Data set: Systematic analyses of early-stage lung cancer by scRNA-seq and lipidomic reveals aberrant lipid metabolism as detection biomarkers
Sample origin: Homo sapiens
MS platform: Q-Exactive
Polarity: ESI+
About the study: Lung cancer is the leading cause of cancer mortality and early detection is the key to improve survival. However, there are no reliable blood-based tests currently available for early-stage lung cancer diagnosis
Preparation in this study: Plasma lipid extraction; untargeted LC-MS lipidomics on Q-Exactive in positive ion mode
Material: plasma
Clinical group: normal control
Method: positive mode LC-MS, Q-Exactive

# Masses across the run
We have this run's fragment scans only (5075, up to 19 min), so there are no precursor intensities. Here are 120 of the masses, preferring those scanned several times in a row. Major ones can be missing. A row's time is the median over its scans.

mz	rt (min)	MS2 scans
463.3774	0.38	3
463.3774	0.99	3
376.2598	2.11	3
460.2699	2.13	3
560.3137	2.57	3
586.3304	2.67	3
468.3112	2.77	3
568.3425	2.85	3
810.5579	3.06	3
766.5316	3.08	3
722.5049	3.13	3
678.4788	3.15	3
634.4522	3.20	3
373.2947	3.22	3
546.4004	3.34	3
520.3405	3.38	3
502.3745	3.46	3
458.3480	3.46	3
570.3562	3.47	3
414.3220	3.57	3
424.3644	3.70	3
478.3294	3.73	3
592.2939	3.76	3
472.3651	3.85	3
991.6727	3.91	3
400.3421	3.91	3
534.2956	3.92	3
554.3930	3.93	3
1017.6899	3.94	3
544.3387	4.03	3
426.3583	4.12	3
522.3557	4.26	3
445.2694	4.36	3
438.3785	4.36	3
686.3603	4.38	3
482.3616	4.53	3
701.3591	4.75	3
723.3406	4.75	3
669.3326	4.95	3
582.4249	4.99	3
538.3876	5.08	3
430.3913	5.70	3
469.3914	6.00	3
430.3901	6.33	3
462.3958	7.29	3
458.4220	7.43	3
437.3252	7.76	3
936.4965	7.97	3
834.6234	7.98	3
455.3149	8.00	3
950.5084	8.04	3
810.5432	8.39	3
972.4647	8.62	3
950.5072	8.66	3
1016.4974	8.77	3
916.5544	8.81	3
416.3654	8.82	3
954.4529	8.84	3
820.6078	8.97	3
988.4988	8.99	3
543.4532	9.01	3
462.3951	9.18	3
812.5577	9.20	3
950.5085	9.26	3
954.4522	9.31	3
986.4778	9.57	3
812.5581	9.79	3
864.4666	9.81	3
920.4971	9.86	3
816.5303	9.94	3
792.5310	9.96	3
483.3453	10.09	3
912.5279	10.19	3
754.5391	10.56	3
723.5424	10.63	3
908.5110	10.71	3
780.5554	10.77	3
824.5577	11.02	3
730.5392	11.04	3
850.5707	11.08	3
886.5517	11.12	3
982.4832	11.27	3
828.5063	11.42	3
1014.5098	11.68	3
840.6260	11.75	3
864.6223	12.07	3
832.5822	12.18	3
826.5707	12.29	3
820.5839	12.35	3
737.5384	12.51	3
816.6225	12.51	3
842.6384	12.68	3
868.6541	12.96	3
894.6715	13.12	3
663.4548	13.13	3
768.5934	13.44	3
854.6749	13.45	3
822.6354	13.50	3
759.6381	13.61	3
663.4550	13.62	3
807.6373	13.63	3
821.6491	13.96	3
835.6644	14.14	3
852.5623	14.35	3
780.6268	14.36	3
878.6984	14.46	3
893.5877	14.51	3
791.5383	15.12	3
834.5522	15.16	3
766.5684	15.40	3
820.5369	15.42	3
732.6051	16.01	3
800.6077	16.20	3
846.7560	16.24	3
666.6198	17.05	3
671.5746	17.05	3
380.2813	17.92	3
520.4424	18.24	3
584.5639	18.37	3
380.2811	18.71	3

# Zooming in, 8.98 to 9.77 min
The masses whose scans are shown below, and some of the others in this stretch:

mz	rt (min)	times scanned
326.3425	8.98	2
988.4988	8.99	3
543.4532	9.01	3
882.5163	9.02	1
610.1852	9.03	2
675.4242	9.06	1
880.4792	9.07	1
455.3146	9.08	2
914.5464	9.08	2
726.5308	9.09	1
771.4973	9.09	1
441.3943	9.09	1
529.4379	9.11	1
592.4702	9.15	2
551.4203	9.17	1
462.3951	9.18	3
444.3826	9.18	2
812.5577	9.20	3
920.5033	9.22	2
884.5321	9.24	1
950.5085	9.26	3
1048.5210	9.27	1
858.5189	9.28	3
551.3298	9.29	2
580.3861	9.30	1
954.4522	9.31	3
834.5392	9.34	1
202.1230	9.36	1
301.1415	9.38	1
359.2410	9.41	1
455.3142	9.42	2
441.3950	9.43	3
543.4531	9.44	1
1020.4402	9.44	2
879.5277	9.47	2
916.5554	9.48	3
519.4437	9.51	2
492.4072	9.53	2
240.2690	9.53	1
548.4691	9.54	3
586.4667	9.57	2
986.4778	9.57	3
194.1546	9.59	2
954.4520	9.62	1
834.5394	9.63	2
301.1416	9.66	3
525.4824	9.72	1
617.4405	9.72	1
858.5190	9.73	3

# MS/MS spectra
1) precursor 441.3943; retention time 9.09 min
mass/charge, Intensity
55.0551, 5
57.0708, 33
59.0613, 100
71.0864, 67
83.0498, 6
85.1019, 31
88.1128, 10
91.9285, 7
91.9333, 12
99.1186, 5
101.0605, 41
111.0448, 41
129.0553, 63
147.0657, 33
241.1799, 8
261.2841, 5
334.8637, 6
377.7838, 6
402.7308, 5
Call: Likely formula C27H52O4 ([M+H]+, ion C27H53O4+). (p = 0.90). Class: Fatty Acyls.
Possible structures for C27H52O4 [M+H]+ (probability):
CCCCCCCCCCCCCOC(=O)CCCCC(=O)OCCCCCCCC (in silico), p=0.14
none of these, p=0.86
Peak formulas, by exact mass:
m/z 55.0551 C4H7+
m/z 57.0708 C4H9+
m/z 71.0864 C5H11+
m/z 83.0498 C5H7O+
m/z 85.1019 C6H13+
m/z 99.1186 C7H15+
m/z 101.0605 C5H9O2+
m/z 111.0448 C6H7O2+
m/z 129.0553 C6H9O3+
m/z 147.0657 C6H11O4+
m/z 241.1799 C14H25O3+

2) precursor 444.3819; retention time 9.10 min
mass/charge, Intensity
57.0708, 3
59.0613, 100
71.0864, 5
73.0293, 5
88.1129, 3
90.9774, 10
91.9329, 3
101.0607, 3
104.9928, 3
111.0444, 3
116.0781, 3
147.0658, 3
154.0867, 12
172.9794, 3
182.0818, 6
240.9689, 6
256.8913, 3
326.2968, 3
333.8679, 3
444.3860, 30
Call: Tentative composition C29H50NO2+. This ion alone may not settle the call. Much of the strong signal is not assigned to this ion.

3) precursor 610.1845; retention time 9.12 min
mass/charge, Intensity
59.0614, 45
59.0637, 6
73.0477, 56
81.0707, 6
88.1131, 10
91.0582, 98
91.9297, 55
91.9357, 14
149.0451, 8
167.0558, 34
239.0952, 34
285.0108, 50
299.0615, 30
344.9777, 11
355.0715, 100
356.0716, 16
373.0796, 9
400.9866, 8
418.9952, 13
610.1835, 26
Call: Likely siloxane background ion. (p = 0.95)

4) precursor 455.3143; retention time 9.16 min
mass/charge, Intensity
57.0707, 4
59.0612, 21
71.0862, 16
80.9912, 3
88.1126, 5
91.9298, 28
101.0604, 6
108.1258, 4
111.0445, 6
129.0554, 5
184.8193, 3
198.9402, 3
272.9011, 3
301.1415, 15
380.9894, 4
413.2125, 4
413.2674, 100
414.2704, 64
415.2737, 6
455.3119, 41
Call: Tentative composition C27H44NaO4+. (p = 0.58).
Possible structures for C27H44O4 [M+Na]+ (probability):
1-O-hexadecyl 2-O-propan-2-yl benzene-1,2-dicarboxylate, CCCCCCCCCCCCCCCCOC(=O)c1ccccc1C(=O)OC(C)C, p=0.29
none of these, p=0.71
Peak formulas, by exact mass:
m/z 71.0862 C5H11+
m/z 101.0604 C5H9O2+
m/z 111.0445 C6H7O2+
m/z 129.0554 C6H9O3+
m/z 301.1415 C16H22NaO4+
m/z 413.2674 C24H38NaO4+ (C3H6 lost)
m/z 455.3119 precursor

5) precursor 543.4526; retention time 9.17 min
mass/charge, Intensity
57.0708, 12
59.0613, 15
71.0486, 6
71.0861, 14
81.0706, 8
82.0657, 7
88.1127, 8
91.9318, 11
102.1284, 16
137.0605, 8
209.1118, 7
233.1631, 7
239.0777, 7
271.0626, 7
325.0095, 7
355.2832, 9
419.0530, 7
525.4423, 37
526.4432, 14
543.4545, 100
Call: Losses from the precursor: H2O to 525.4423. Small ions: 102.1284 C6H16N+, 88.1127 C5H14N+, 82.0657 C5H8N+, 81.0706 C6H9+, 71.0861 C5H11+, 59.0613 C2H7N2+, 57.0708 C4H9+.

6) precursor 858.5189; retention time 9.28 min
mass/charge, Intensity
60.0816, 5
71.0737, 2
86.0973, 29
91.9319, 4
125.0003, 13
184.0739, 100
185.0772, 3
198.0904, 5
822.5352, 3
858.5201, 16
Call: Small ions: 86.0973 C5H12N+, 60.0816 C3H10N+.

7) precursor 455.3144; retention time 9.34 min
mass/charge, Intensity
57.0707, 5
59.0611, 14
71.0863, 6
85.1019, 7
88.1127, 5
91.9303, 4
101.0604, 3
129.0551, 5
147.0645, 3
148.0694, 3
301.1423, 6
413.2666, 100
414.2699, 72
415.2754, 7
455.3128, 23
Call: Tentative composition C27H44NaO4+. (p = 0.58).
Possible structures for C27H44O4 [M+Na]+ (probability):
1-O-hexadecyl 2-O-propan-2-yl benzene-1,2-dicarboxylate, CCCCCCCCCCCCCCCCOC(=O)c1ccccc1C(=O)OC(C)C, p=0.29
none of these, p=0.71
Peak formulas, by exact mass:
m/z 57.0707 C4H9+
m/z 71.0863 C5H11+
m/z 85.1019 C6H13+
m/z 129.0551 C6H9O3+
m/z 301.1423 C16H22NaO4+
m/z 413.2666 C24H38NaO4+ (C3H6 lost)
m/z 455.3128 precursor

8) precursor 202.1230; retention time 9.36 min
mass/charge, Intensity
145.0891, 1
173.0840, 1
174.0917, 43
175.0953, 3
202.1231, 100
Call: [M+H]+ of C13H15NO; best candidate, uncertain: 6-ethoxy-2,4-dimethylquinoline, CCOc1ccc2nc(C)cc(C)c2c1. (p = 0.67).
Possible structures for C13H15NO [M+H]+ (probability):
6-ethoxy-2,4-dimethylquinoline, CCOc1ccc2nc(C)cc(C)c2c1, p=0.67
none of these, p=0.33
Peak formulas, by exact mass:
m/z 174.0917 C11H12NO+ (C2H4 lost)
m/z 202.1231 precursor

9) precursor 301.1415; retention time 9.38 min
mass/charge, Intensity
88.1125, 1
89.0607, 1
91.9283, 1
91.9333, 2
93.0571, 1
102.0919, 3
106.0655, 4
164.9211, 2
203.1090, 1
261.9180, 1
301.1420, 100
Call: Small ions: 89.0607 C4H9O2+, 88.1125 C5H14N+.

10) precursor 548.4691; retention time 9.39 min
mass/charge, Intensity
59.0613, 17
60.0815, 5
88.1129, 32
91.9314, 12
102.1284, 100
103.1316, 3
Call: Small ions: 102.1284 C6H16N+, 88.1129 C5H14N+, 60.0815 C3H10N+, 59.0613 C2H7N2+.

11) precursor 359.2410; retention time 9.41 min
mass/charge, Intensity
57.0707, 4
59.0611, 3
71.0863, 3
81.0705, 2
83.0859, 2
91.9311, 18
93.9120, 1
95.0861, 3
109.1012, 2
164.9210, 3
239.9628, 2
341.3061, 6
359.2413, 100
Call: Ion formula C17H36NaO6+; adduct and structure open. This ion alone may not settle the call.

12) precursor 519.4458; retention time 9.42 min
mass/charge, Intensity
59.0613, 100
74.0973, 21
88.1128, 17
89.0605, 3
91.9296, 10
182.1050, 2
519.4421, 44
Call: Small ions: 88.1128 C5H14N+, 74.0973 C4H12N+, 59.0613 C2H7N2+.

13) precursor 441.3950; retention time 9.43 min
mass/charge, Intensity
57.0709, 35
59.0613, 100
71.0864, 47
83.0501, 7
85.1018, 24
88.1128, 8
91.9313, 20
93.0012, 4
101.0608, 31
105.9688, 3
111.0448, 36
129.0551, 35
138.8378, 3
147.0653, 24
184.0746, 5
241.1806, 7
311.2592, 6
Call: Likely formula C27H52O4 ([M+H]+, ion C27H53O4+). (p = 0.90). Class: Fatty Acyls.
Possible structures for C27H52O4 [M+H]+ (probability):
CCCCCCCCCCCCCOC(=O)CCCCC(=O)OCCCCCCCC (in silico), p=0.14
none of these, p=0.86
Peak formulas, by exact mass:
m/z 57.0709 C4H9+
m/z 71.0864 C5H11+
m/z 83.0501 C5H7O+
m/z 85.1018 C6H13+
m/z 101.0608 C5H9O2+
m/z 111.0448 C6H7O2+
m/z 129.0551 C6H9O3+
m/z 147.0653 C6H11O4+
m/z 241.1806 C14H25O3+
m/z 311.2592 C19H35O3+

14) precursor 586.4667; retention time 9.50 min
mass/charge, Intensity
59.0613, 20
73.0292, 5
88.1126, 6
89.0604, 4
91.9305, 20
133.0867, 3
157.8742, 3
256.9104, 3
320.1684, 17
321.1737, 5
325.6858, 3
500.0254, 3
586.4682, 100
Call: Small ions: 89.0604 C4H9O2+, 88.1126 C5H14N+, 73.0292 C3H5O2+, 59.0613 C2H7N2+.

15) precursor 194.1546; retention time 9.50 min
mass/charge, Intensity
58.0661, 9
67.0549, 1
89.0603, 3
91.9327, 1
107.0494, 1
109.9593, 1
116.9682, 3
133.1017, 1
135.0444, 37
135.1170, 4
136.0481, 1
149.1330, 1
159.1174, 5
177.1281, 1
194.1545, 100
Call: Losses from the precursor: H2O + NH3 to 159.1174. Small ions: 58.0661 C3H8N+.

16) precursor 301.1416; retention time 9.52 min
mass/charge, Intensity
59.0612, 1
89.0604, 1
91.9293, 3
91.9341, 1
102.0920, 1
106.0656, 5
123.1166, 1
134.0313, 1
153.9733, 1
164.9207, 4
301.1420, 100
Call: Small ions: 89.0604 C4H9O2+, 59.0612 C2H7N2+.

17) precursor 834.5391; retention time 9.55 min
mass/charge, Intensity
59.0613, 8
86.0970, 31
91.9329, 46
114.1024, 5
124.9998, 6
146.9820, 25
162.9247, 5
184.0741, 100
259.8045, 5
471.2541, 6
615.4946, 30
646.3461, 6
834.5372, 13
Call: Small ions: 86.0970 C5H12N+, 59.0613 C2H7N2+.

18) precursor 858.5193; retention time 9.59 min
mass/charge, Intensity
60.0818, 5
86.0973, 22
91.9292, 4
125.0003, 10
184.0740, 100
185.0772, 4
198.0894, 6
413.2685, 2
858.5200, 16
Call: Small ions: 86.0973 C5H12N+, 60.0818 C3H10N+.

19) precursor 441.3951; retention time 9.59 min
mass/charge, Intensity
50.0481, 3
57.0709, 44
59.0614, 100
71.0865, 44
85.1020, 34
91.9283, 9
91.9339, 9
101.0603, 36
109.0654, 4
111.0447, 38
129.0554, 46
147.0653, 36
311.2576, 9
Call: Likely formula C27H52O4 ([M+H]+, ion C27H53O4+). (p = 0.90). Class: Fatty Acyls.
Possible structures for C27H52O4 [M+H]+ (probability):
CCCCCCCCCCCCCOC(=O)CCCCC(=O)OCCCCCCCC (in silico), p=0.14
none of these, p=0.86
Peak formulas, by exact mass:
m/z 57.0709 C4H9+
m/z 71.0865 C5H11+
m/z 85.1020 C6H13+
m/z 101.0603 C5H9O2+
m/z 111.0447 C6H7O2+
m/z 129.0554 C6H9O3+
m/z 147.0653 C6H11O4+
m/z 311.2576 C19H35O3+

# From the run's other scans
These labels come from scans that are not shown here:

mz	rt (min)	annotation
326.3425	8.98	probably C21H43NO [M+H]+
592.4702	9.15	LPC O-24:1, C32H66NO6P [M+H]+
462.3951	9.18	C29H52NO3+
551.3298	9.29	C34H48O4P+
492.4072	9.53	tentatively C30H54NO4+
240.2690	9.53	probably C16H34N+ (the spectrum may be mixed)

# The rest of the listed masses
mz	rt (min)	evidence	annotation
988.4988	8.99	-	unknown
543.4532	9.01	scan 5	unknown
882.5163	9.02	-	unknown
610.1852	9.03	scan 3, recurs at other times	probably a siloxane background ion (perhaps background, or a peak's tail)
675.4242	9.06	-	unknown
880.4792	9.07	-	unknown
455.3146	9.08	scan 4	tentatively C27H44NaO4+
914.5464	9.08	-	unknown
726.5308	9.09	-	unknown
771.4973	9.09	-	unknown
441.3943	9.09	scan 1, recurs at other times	probably C27H52O4 [M+H]+ (perhaps background, or a peak's tail)
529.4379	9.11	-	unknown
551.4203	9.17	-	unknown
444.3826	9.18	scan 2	tentatively C29H50NO2+ (the spectrum may be mixed)
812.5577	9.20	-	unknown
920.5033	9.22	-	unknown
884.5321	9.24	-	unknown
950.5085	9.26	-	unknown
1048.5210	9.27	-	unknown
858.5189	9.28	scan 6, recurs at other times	unknown (perhaps background, or a peak's tail)
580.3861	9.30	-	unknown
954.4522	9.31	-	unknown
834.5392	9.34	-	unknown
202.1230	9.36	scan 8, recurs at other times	tentatively 6-ethoxy-2,4-dimethylquinoline, C13H15NO [M+H]+ (perhaps background, or a peak's tail)
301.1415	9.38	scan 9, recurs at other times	unknown (perhaps background, or a peak's tail)
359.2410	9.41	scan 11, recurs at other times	probably C17H36NaO6+ (perhaps background, or a peak's tail)
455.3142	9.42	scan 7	tentatively C27H44NaO4+
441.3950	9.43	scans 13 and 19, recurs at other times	probably C27H52O4 [M+H]+ (perhaps background, or a peak's tail)
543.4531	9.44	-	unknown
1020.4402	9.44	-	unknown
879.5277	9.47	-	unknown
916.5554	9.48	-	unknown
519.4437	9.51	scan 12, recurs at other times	unknown (perhaps background, or a peak's tail)
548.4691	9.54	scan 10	unknown
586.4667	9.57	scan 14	unknown
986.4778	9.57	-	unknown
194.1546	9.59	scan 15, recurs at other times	unknown (perhaps background, or a peak's tail)
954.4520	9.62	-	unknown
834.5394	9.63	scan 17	unknown
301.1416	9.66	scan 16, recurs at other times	unknown (perhaps background, or a peak's tail)
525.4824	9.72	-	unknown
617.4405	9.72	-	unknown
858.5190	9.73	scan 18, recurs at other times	unknown (perhaps background, or a peak's tail)